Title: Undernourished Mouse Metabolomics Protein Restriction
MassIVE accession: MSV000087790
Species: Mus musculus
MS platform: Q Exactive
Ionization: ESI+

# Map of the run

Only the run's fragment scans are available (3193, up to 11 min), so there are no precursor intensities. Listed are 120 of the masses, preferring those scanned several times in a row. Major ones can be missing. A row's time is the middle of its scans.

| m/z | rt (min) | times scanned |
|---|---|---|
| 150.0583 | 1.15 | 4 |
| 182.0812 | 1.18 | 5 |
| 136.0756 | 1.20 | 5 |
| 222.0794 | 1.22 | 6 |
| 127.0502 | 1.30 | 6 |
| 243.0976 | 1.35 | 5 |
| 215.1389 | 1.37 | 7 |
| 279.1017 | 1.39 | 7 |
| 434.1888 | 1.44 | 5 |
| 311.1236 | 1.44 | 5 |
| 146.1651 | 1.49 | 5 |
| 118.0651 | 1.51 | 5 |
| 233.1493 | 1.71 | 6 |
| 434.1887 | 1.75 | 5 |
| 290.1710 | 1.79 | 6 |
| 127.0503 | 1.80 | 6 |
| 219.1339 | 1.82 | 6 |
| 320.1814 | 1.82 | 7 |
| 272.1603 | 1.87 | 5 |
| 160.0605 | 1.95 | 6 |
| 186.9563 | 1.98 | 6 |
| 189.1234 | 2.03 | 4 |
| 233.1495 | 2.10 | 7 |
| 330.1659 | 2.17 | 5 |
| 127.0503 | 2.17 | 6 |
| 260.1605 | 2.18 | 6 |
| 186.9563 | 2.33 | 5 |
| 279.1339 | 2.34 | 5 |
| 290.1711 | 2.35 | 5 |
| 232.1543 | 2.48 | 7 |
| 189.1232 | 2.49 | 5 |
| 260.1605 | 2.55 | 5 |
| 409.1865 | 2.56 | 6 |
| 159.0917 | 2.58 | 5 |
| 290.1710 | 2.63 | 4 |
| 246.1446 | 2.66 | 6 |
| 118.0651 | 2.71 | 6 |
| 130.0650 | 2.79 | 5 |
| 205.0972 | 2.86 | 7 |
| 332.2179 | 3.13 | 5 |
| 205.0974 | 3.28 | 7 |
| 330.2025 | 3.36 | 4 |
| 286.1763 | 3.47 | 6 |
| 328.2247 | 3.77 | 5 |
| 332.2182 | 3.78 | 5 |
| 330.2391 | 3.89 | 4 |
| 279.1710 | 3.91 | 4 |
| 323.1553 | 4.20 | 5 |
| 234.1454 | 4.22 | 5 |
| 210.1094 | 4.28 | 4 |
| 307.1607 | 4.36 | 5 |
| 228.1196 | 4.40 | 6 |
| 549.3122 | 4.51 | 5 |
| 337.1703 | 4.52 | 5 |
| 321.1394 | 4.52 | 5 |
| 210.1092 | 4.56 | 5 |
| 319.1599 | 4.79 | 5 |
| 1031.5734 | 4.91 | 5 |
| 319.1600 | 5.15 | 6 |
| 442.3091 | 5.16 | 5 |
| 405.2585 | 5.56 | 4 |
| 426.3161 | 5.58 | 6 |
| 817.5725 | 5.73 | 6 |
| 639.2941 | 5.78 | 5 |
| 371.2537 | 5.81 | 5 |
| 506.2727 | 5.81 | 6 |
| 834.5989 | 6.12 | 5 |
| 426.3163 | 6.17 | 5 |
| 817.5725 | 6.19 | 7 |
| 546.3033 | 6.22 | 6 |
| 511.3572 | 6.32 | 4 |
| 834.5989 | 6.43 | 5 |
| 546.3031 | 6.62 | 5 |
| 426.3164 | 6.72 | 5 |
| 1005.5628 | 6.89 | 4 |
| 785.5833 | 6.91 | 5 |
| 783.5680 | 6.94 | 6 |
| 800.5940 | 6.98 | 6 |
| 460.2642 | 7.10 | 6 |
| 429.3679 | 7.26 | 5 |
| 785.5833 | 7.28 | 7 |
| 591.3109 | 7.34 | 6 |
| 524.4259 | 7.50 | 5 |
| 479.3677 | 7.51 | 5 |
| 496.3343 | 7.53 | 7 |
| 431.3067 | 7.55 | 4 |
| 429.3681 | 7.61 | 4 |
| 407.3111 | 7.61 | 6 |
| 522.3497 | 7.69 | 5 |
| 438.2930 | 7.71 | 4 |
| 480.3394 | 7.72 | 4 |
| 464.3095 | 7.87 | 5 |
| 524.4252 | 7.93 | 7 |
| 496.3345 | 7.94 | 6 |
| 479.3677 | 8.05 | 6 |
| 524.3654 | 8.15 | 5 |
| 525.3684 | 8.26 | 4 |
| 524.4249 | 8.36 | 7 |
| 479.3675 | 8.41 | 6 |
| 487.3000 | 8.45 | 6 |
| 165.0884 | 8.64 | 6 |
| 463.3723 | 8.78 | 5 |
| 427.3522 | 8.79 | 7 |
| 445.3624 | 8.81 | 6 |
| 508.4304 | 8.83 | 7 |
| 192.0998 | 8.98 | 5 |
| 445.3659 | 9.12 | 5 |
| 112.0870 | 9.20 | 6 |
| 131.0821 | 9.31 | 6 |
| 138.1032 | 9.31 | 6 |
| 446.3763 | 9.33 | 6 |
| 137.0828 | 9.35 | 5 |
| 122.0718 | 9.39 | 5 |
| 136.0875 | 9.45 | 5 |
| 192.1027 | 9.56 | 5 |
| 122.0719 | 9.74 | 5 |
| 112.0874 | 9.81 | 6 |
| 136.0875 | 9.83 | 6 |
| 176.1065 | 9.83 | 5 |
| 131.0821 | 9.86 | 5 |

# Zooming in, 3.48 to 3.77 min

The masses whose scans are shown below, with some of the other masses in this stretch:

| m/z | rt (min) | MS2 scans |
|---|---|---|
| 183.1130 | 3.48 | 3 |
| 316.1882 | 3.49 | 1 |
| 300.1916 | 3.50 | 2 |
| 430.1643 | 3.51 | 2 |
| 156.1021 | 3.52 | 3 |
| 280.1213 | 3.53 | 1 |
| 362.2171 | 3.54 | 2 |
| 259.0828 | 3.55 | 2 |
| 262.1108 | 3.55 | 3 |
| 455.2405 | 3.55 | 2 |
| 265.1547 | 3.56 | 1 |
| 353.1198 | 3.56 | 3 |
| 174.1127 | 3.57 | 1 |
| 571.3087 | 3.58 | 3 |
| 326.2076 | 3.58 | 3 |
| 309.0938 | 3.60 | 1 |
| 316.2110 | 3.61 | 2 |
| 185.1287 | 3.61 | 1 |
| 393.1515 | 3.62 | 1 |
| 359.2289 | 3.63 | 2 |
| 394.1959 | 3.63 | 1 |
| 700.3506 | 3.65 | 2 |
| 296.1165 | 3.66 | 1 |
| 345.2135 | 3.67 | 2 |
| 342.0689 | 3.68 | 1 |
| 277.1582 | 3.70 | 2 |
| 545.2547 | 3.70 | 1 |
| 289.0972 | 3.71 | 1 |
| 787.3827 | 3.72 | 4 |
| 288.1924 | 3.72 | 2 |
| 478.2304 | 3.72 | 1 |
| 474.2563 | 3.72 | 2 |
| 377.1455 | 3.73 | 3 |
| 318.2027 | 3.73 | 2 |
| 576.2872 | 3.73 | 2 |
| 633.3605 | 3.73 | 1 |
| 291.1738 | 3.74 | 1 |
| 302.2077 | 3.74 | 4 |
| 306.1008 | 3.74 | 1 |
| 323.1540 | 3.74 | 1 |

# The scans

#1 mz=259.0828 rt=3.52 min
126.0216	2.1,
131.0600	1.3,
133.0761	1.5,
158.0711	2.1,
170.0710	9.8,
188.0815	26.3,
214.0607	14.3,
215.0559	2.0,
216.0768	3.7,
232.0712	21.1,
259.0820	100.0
Ion C12H11N4O3+, likely [M+H]+ of C12H10N4O3; structure open. Class: Pteridines and derivatives.
Candidates for C12H10N4O3 [M+H]+, with the chance of each:
11-hydroxylumichrome, Cc1cc2nc3[nH]c(=O)[nH]c(=O)c3nc2cc1CO 0.30
8-(hydroxymethyl)-7-methyl-1H-benzo[g]pteridine-2,4-dione, Cc1cc2nc3c(=O)[nH]c(=O)nc-3[nH]c2cc1CO (in silico) 0.06
not listed 0.64
Assigned peaks:
m/z 259.0820 C12H11N4O3+ (precursor)
m/z 232.0712 C11H10N3O3+
m/z 216.0768 C11H10N3O2+
m/z 215.0559 C10H7N4O2+
m/z 214.0607 C11H8N3O2+
m/z 188.0815 C10H10N3O+
m/z 170.0710 C10H8N3+
m/z 158.0711 C9H8N3+
m/z 133.0761 C8H9N2+
m/z 131.0600 C8H7N2+

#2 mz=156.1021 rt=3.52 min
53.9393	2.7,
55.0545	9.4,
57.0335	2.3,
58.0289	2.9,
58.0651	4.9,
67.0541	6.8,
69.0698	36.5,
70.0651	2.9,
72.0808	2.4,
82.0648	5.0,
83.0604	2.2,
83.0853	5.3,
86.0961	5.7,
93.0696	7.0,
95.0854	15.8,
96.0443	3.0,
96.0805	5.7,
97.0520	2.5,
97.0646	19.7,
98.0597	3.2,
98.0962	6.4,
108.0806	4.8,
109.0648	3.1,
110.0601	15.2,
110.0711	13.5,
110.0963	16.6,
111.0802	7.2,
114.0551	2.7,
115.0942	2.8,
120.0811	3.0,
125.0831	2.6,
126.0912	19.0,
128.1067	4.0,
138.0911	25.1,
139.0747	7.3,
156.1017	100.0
The ion is C8H14NO2+.
Assigned peaks:
m/z 156.1017 C8H14NO2+ (precursor)
m/z 139.0747 C8H11O2+
m/z 138.0911 C8H12NO+
m/z 128.1067 C7H14NO+
m/z 126.0912 C7H12NO+
m/z 120.0811 C8H10N+
m/z 114.0551 C5H8NO2+
m/z 111.0802 C7H11O+
m/z 110.0963 C7H12N+
m/z 110.0601 C6H8NO+
m/z 109.0648 C7H9O+
m/z 108.0806 C7H10N+
m/z 98.0962 C6H12N+
m/z 98.0597 C5H8NO+
m/z 97.0646 C6H9O+
m/z 96.0805 C6H10N+
m/z 96.0443 C5H6NO+
m/z 95.0854 C7H11+
m/z 93.0696 C7H9+
m/z 86.0961 C5H12N+
m/z 83.0853 C6H11+
m/z 82.0648 C5H8N+
m/z 72.0808 C4H10N+
m/z 70.0651 C4H8N+
m/z 69.0698 C5H9+
m/z 67.0541 C5H7+
m/z 58.0651 C3H8N+
m/z 58.0289 C2H4NO+
m/z 57.0335 C3H5O+
m/z 55.0545 C4H7+

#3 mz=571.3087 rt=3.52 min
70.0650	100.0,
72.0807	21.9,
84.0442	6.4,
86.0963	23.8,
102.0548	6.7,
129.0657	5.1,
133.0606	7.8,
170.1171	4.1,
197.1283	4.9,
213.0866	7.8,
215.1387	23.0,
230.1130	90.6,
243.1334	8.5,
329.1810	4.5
Tentative formulas, best first: C25H43N6O9+, score 0.32. By mass alone: 129.0657 C5H9N2O2+, 102.0548 C4H8NO2+, 86.0963 C5H12N+, 84.0442 C4H6NO+, 72.0807 C4H10N+, 70.0650 C4H8N+.

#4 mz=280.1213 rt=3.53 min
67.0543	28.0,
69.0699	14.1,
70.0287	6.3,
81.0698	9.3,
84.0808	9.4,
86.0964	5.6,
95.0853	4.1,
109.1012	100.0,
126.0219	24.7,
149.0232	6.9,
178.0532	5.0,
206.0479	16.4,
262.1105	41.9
Ion C11H22NO5S+, likely [M+H]+ of C11H21NO5S; structure open.
Assigned peaks:
m/z 262.1105 C11H20NO4S+
m/z 206.0479 C7H12NO4S+
m/z 178.0532 C6H12NO3S+
m/z 149.0232 C8H5O3+
m/z 126.0219 C2H8NO3S+
m/z 109.1012 C8H13+
m/z 95.0853 C7H11+
m/z 86.0964 C5H12N+
m/z 84.0808 C5H10N+
m/z 81.0698 C6H9+
m/z 70.0287 C3H4NO+
m/z 69.0699 C5H9+
m/z 67.0543 C5H7+

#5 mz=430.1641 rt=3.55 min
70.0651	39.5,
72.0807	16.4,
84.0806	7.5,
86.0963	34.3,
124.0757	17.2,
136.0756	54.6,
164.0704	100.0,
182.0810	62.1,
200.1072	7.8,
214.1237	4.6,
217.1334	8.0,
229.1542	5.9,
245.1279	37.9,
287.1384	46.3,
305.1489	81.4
Tentative formulas, best first: C18H28N3O7S+, score 0.34. By mass alone: 136.0756 C8H10NO+, 124.0757 C7H10NO+, 86.0963 C5H12N+, 84.0806 C5H10N+, 72.0807 C4H10N+, 70.0651 C4H8N+.

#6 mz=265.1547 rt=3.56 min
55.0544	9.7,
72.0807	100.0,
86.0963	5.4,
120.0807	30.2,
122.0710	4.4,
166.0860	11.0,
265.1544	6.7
[M+H]+ of C14H20N2O3; probably Valylphenylalanine, CC(C)C(N)C(=O)NC(Cc1ccccc1)C(=O)O or a near isomer. Class: Carboxylic acids and derivatives.
Assigned peaks:
m/z 265.1544 C14H21N2O3+ (precursor)
m/z 166.0860 C9H12NO2+
m/z 120.0807 C8H10N+
m/z 86.0963 C5H12N+
m/z 72.0807 C4H10N+
m/z 55.0544 C4H7+

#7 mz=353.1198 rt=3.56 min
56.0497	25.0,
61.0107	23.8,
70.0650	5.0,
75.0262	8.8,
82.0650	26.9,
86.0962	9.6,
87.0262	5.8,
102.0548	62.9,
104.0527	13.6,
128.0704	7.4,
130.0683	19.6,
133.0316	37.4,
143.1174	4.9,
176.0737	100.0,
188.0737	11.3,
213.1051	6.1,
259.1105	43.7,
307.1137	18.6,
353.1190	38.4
Ion C13H25N2O5S2+, likely [M+H]+ of C13H24N2O5S2; structure open. Class: Carboxylic acids and derivatives.
Candidates for C13H24N2O5S2 [M+H]+, with the chance of each:
CSCCC(NC(=O)C(C)NC(CCSC)C(=O)O)C(=O)O (in silico) 0.08
CSCCC(NC(=O)C(CCSC)NC(=O)C(C)O)C(=O)O (in silico) 0.06
not listed 0.86
Assigned peaks:
m/z 353.1190 C13H25N2O5S2+ (precursor)
m/z 307.1137 C12H23N2O3S2+
m/z 259.1105 C11H19N2O3S+
m/z 213.1051 C10H17N2OS+
m/z 188.0737 C8H14NO2S+
m/z 176.0737 C7H14NO2S+
m/z 143.1174 C7H15N2O+
m/z 133.0316 C5H9O2S+
m/z 130.0683 C6H12NS+
m/z 128.0704 C6H10NO2+
m/z 104.0527 C4H10NS+
m/z 102.0548 C4H8NO2+
m/z 87.0262 C4H7S+
m/z 86.0962 C5H12N+
m/z 82.0650 C5H8N+
m/z 75.0262 C3H7S+
m/z 70.0650 C4H8N+
m/z 61.0107 C2H5S+
m/z 56.0497 C3H6N+

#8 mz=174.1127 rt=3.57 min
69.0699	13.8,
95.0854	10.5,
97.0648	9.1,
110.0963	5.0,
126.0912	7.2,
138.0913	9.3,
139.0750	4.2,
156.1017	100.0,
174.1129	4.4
Ion C8H16NO3+, likely [M+H]+ of C8H15NO3; structure open.
Assigned peaks:
m/z 174.1129 C8H16NO3+ (precursor)
m/z 156.1017 C8H14NO2+
m/z 139.0750 C8H11O2+
m/z 138.0913 C8H12NO+
m/z 126.0912 C7H12NO+
m/z 110.0963 C7H12N+
m/z 97.0648 C6H9O+
m/z 95.0854 C7H11+
m/z 69.0699 C5H9+

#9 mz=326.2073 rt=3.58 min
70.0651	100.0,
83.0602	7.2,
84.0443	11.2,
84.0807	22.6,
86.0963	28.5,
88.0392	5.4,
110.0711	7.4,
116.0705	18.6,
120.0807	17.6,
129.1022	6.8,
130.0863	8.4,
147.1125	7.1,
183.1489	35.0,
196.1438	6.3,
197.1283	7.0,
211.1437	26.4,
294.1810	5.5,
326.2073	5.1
Ion C16H28N3O4+, likely [M+H]+ of C16H27N3O4; structure open.
Candidates for C16H27N3O4 [M+H]+, with the chance of each:
Pro-Ile-Pro, CCC(C)C(NC(=O)C1CCCN1)C(=O)N1CCCC1C(=O)O 0.39
Pro-Leu-Pro, CC(C)CC(NC(=O)C1CCCN1)C(=O)N1CCCC1C(=O)O 0.07
Ile-Pro-Pro, CCC(C)C(N)C(=O)N1CCCC1C(=O)N1CCCC1C(=O)O 0.04
not listed 0.50
Assigned peaks:
m/z 326.2073 C16H28N3O4+ (precursor)
m/z 294.1810 C15H24N3O3+
m/z 211.1437 C11H19N2O2+
m/z 197.1283 C10H17N2O2+
m/z 196.1438 C10H18N3O+
m/z 183.1489 C10H19N2O+
m/z 147.1125 C6H15N2O2+
m/z 130.0863 C6H12NO2+
m/z 129.1022 C6H13N2O+
m/z 120.0807 C8H10N+
m/z 116.0705 C5H10NO2+
m/z 110.0711 C5H8N3+
m/z 88.0392 C3H6NO2+
m/z 86.0963 C5H12N+
m/z 84.0807 C5H10N+
m/z 84.0443 C4H6NO+
m/z 83.0602 C4H7N2+
m/z 70.0651 C4H8N+

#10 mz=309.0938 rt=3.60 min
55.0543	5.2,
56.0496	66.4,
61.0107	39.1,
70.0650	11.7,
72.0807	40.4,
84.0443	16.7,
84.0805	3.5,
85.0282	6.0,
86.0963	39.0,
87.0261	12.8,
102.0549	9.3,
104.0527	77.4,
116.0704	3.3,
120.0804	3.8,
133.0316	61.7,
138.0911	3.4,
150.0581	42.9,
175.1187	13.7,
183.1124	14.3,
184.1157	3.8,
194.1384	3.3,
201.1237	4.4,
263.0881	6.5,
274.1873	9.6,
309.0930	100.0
Ion C11H21N2O4S2+, likely [M+H]+ of C11H20N2O4S2; structure open. Class: Carboxylic acids and derivatives.
Candidates for C11H20N2O4S2 [M+H]+, with the chance of each:
N-formyl-methionyl-methionine, CSCCC(NC(=O)C(CCSC)NC=O)C(=O)O 0.28
CSCCC(N)C(=O)C(=O)NC(CCSC)C(=O)O (in silico) 0.05
not listed 0.67
Assigned peaks:
m/z 309.0930 C11H21N2O4S2+ (precursor)
m/z 263.0881 C10H19N2O2S2+
m/z 201.1237 C9H17N2O3+
m/z 183.1124 C9H15N2O2+
m/z 150.0581 C5H12NO2S+
m/z 138.0911 C8H12NO+
m/z 133.0316 C5H9O2S+
m/z 120.0804 C8H10N+
m/z 116.0704 C5H10NO2+
m/z 104.0527 C4H10NS+
m/z 102.0549 C4H8NO2+
m/z 87.0261 C4H7S+
m/z 86.0963 C5H12N+
m/z 85.0282 C4H5O2+
m/z 84.0805 C5H10N+
m/z 84.0443 C4H6NO+
m/z 72.0807 C4H10N+
m/z 70.0650 C4H8N+
m/z 61.0107 C2H5S+
m/z 56.0496 C3H6N+
m/z 55.0543 C4H7+

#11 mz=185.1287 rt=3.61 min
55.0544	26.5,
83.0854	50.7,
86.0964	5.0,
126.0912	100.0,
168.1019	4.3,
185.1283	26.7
The ion is C9H17N2O2+.
Assigned peaks:
m/z 185.1283 C9H17N2O2+ (precursor)
m/z 168.1019 C9H14NO2+
m/z 126.0912 C7H12NO+
m/z 86.0964 C5H12N+
m/z 83.0854 C6H11+
m/z 55.0544 C4H7+

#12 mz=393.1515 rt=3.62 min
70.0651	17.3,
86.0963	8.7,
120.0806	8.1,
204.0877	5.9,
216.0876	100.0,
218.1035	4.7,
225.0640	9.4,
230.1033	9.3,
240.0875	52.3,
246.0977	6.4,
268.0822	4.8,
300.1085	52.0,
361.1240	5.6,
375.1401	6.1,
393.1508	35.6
[M+H]+ of C16H20N6O6; best candidate, uncertain: COC(=O)NC(C(=O)OC)C(O)Cc1c(C)nc2n(C)c3nc[nH]c3c(=O)n12.
Candidates for C16H20N6O6 [M+H]+, with the chance of each:
COC(=O)NC(C(=O)OC)C(O)Cc1c(C)nc2n(C)c3nc[nH]c3c(=O)n12 0.67
not listed 0.33
Assigned peaks:
m/z 393.1508 C16H21N6O6+ (precursor)
m/z 375.1401 C16H19N6O5+
m/z 361.1240 C15H17N6O5+
m/z 300.1085 C14H14N5O3+
m/z 230.1033 C11H12N5O+
m/z 218.1035 C10H12N5O+
m/z 216.0876 C10H10N5O+
m/z 204.0877 C9H10N5O+
m/z 120.0806 C8H10N+
m/z 86.0963 C5H12N+
m/z 70.0651 C4H8N+

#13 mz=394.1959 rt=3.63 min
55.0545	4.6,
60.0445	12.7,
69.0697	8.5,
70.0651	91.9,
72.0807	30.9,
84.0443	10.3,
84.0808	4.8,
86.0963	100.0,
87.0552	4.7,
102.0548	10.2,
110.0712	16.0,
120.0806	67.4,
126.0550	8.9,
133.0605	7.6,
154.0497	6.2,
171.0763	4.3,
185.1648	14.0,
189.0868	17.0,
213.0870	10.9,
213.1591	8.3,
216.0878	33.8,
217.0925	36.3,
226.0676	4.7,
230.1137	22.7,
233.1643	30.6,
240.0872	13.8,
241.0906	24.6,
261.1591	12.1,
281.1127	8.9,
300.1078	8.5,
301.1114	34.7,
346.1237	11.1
Tentatively Leu-Phe-Asp, CC(C)CC(N)C(=O)NC(Cc1ccccc1)C(=O)NC(CC(=O)O)C(=O)O or a related isomer (C19H27N3O6, [M+H]+). This scan alone may not settle the call.
Assigned peaks:
m/z 281.1127 C13H17N2O5+
m/z 261.1591 C15H21N2O2+
m/z 240.0872 C11H14NO5+
m/z 233.1643 C14H21N2O+
m/z 230.1137 C9H16N3O4+
m/z 213.1591 C11H21N2O2+
m/z 213.0870 C9H13N2O4+
m/z 189.0868 C7H13N2O4+
m/z 185.1648 C10H21N2O+
m/z 171.0763 C7H11N2O3+
m/z 154.0497 C7H8NO3+
m/z 133.0605 C4H9N2O3+
m/z 126.0550 C6H8NO2+
m/z 120.0806 C8H10N+
m/z 110.0712 C5H8N3+
m/z 102.0548 C4H8NO2+
m/z 87.0552 C3H7N2O+
m/z 86.0963 C5H12N+
m/z 84.0808 C5H10N+
m/z 84.0443 C4H6NO+
m/z 72.0807 C4H10N+
m/z 70.0651 C4H8N+
m/z 69.0697 C5H9+
m/z 60.0445 C2H6NO+
m/z 55.0545 C4H7+

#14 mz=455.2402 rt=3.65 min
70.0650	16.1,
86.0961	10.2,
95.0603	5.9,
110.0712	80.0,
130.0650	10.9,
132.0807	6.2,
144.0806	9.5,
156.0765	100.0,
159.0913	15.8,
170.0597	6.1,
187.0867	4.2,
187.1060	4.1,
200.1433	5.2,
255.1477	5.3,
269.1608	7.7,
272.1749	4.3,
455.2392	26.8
Ion C23H31N6O4+, likely [M+H]+ of C23H30N6O4; structure open. Class: Polypeptides.
Candidates for C23H30N6O4 [M+H]+, with the chance of each:
CCC(C)C(N)C(=O)NC(Cc1c[nH]c2ccccc12)C(=O)NC(Cc1cnc[nH]1)C(=O)O 0.49
CC(C)CC(N)C(=O)NC(Cc1c[nH]c2ccccc12)C(=O)NC(Cc1cnc[nH]1)C(=O)O 0.10
not listed 0.41
Assigned peaks:
m/z 455.2392 C23H31N6O4+ (precursor)
m/z 272.1749 C16H22N3O+
m/z 269.1608 C12H21N4O3+
m/z 200.1433 C14H18N+
m/z 187.0867 C11H11N2O+
m/z 170.0597 C11H8NO+
m/z 159.0913 C10H11N2+
m/z 156.0765 C6H10N3O2+
m/z 144.0806 C10H10N+
m/z 132.0807 C9H10N+
m/z 130.0650 C9H8N+
m/z 110.0712 C5H8N3+
m/z 95.0603 C5H7N2+
m/z 86.0961 C5H12N+
m/z 70.0650 C4H8N+

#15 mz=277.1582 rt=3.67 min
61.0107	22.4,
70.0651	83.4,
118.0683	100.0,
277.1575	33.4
Ion C12H25N2O3S+, likely [M+H]+ of C12H24N2O3S; structure open. Class: Carboxylic acids and derivatives.
Assigned peaks:
m/z 277.1575 C12H25N2O3S+ (precursor)
m/z 118.0683 C5H12NS+
m/z 70.0651 C4H8N+
m/z 61.0107 C2H5S+

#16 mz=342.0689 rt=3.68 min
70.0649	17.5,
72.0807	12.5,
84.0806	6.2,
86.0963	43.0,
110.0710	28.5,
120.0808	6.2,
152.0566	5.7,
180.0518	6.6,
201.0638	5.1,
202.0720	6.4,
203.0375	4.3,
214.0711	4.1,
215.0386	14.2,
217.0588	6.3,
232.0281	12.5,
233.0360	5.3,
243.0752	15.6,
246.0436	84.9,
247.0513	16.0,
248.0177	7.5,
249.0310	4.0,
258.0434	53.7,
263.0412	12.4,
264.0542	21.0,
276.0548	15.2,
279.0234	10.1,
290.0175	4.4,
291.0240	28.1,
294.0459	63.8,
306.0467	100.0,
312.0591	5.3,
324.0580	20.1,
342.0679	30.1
Precursor loses H2O to 324.0580, 2 H2O to 306.0467. By mass alone: 120.0808 C8H10N+, 110.0710 C5H8N3+, 86.0963 C5H12N+, 84.0806 C5H10N+, 72.0807 C4H10N+, 70.0649 C4H8N+.

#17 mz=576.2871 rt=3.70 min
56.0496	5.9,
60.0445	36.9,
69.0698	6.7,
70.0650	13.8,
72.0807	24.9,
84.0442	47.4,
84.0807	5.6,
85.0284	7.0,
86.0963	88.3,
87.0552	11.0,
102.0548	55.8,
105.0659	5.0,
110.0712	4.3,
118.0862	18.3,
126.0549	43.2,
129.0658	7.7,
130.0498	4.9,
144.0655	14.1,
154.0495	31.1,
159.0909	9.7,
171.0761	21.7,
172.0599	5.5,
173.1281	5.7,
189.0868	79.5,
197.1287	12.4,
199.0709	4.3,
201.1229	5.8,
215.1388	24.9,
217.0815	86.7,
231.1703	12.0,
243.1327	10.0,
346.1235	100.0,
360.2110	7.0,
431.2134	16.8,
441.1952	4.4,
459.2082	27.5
Ion C24H42N5O11+, likely [M+H]+ of C24H41N5O11; structure open.
Assigned peaks:
m/z 459.2082 C19H31N4O9+
m/z 431.2134 C18H31N4O8+
m/z 360.2110 C16H30N3O6+
m/z 346.1235 C13H20N3O8+
m/z 243.1327 C11H19N2O4+
m/z 231.1703 C11H23N2O3+
m/z 217.0815 C8H13N2O5+
m/z 215.1388 C10H19N2O3+
m/z 201.1229 C9H17N2O3+
m/z 199.0709 C8H11N2O4+
m/z 197.1287 C10H17N2O2+
m/z 189.0868 C7H13N2O4+
m/z 173.1281 C8H17N2O2+
m/z 172.0599 C7H10NO4+
m/z 171.0761 C7H11N2O3+
m/z 159.0909 C10H11N2+
m/z 154.0495 C7H8NO3+
m/z 144.0655 C6H10NO3+
m/z 130.0498 C5H8NO3+
m/z 129.0658 C5H9N2O2+
m/z 126.0549 C6H8NO2+
m/z 118.0862 C5H12NO2+
m/z 110.0712 C5H8N3+
m/z 105.0659 C3H9N2O2+
m/z 102.0548 C4H8NO2+
m/z 87.0552 C3H7N2O+
m/z 86.0963 C5H12N+
m/z 85.0284 C4H5O2+
m/z 84.0807 C5H10N+
m/z 84.0442 C4H6NO+
m/z 72.0807 C4H10N+
m/z 70.0650 C4H8N+
m/z 69.0698 C5H9+
m/z 60.0445 C2H6NO+
m/z 56.0496 C3H6N+

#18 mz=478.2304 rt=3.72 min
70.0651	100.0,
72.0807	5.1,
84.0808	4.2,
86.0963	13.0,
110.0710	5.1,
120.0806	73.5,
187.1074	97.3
The ion is C22H32N5O7+. Class: Polypeptides.
Assigned peaks:
m/z 187.1074 C8H15N2O3+
m/z 120.0806 C8H10N+
m/z 110.0710 C5H8N3+
m/z 86.0963 C5H12N+
m/z 84.0808 C5H10N+
m/z 72.0807 C4H10N+
m/z 70.0651 C4H8N+

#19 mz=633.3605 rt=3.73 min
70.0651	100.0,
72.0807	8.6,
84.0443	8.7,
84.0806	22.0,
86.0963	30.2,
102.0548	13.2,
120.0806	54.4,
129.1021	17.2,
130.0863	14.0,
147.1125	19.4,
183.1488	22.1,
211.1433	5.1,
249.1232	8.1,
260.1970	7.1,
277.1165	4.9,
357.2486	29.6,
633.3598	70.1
Ion C31H49N6O8+, likely [M+H]+ of C31H48N6O8; structure open. Class: Polypeptides.
Candidates for C31H48N6O8 [M+H]+, with the chance of each:
CCC(C)C(NC(=O)C1CCCN1C(=O)C(CCC(=O)O)NC(=O)C(N)Cc1ccccc1)C(=O)NC(CCCCN)C(=O)O (in silico) 0.12
CCC(C)C(NC(=O)C1CCCN1C(=O)C(Cc1ccccc1)NC(=O)C(N)CCC(=O)O)C(=O)NC(CCCCN)C(=O)O (in silico) 0.08
not listed 0.80
Assigned peaks:
m/z 633.3598 C31H49N6O8+ (precursor)
m/z 357.2486 C17H33N4O4+
m/z 260.1970 C12H26N3O3+
m/z 249.1232 C13H17N2O3+
m/z 211.1433 C11H19N2O2+
m/z 183.1488 C10H19N2O+
m/z 147.1125 C6H15N2O2+
m/z 130.0863 C6H12NO2+
m/z 129.1021 C6H13N2O+
m/z 120.0806 C8H10N+
m/z 102.0548 C4H8NO2+
m/z 86.0963 C5H12N+
m/z 84.0806 C5H10N+
m/z 84.0443 C4H6NO+
m/z 72.0807 C4H10N+
m/z 70.0651 C4H8N+

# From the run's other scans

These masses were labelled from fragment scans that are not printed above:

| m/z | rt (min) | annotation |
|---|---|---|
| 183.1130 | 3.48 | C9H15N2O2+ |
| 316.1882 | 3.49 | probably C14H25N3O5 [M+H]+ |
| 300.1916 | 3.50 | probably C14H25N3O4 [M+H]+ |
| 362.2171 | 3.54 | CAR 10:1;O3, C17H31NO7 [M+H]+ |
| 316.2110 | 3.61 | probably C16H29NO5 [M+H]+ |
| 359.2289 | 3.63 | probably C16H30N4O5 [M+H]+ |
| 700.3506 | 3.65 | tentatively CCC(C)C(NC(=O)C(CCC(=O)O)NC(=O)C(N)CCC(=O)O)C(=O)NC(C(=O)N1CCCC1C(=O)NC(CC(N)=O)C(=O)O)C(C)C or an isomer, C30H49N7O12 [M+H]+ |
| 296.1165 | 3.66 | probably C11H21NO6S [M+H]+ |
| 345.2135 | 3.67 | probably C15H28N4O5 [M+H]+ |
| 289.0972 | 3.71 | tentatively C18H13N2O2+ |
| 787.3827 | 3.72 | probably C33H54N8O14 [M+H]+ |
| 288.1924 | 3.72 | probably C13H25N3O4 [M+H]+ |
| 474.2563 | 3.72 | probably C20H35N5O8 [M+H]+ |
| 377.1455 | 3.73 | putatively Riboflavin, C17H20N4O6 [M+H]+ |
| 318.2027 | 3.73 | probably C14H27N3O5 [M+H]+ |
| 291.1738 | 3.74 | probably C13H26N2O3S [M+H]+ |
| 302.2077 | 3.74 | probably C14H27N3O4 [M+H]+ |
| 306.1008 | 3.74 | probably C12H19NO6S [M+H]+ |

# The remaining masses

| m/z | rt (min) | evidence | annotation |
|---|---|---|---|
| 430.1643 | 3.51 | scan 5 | no label |
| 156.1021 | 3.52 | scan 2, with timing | probably [M+H-H2O]+ of the molecule that gives 174.1127 (C8H15NO3) |
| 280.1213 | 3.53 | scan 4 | probably C11H21NO5S [M+H]+ |
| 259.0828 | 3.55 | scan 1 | probably C12H10N4O3 [M+H]+ |
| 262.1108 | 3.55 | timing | probably [M+H-H2O]+ of the molecule that gives 280.1213 (C11H21NO5S) |
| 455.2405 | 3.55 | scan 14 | probably C23H30N6O4 [M+H]+ |
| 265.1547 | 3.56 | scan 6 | likely Valylphenylalanine or an isomer, C14H20N2O3 [M+H]+ |
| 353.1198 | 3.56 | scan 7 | probably C13H24N2O5S2 [M+H]+ |
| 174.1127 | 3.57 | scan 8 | probably C8H15NO3 [M+H]+ |
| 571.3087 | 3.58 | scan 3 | no label |
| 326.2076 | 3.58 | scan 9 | probably C16H27N3O4 [M+H]+ |
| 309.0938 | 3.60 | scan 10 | probably C11H20N2O4S2 [M+H]+ |
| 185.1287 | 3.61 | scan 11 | C9H17N2O2+ |
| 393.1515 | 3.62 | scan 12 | tentatively COC(=O)NC(C(=O)OC)C(O)Cc1c(C)nc2n(C)c3nc[nH]c3c(=O)n12, C16H20N6O6 [M+H]+ |
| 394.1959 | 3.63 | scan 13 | tentatively Leu-Phe-Asp or an isomer, C19H27N3O6 [M+H]+ |
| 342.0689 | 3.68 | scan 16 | no label |
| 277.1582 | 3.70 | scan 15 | probably C12H24N2O3S [M+H]+ |
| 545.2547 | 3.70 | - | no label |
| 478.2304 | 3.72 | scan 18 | C22H32N5O7+ |
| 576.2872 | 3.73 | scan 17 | probably C24H41N5O11 [M+H]+ |
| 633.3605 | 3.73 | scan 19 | probably C31H48N6O8 [M+H]+ |
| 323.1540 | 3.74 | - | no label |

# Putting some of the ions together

- At 3.53 min, 2 masses probably come from one molecule, C11H21NO5S: 280.1213 [M+H]+ and 262.1108 [M+H-H2O]+.
- At 3.57 min, 2 masses probably come from one molecule, C8H15NO3: 174.1127 [M+H]+ and 156.1021 [M+H-H2O]+.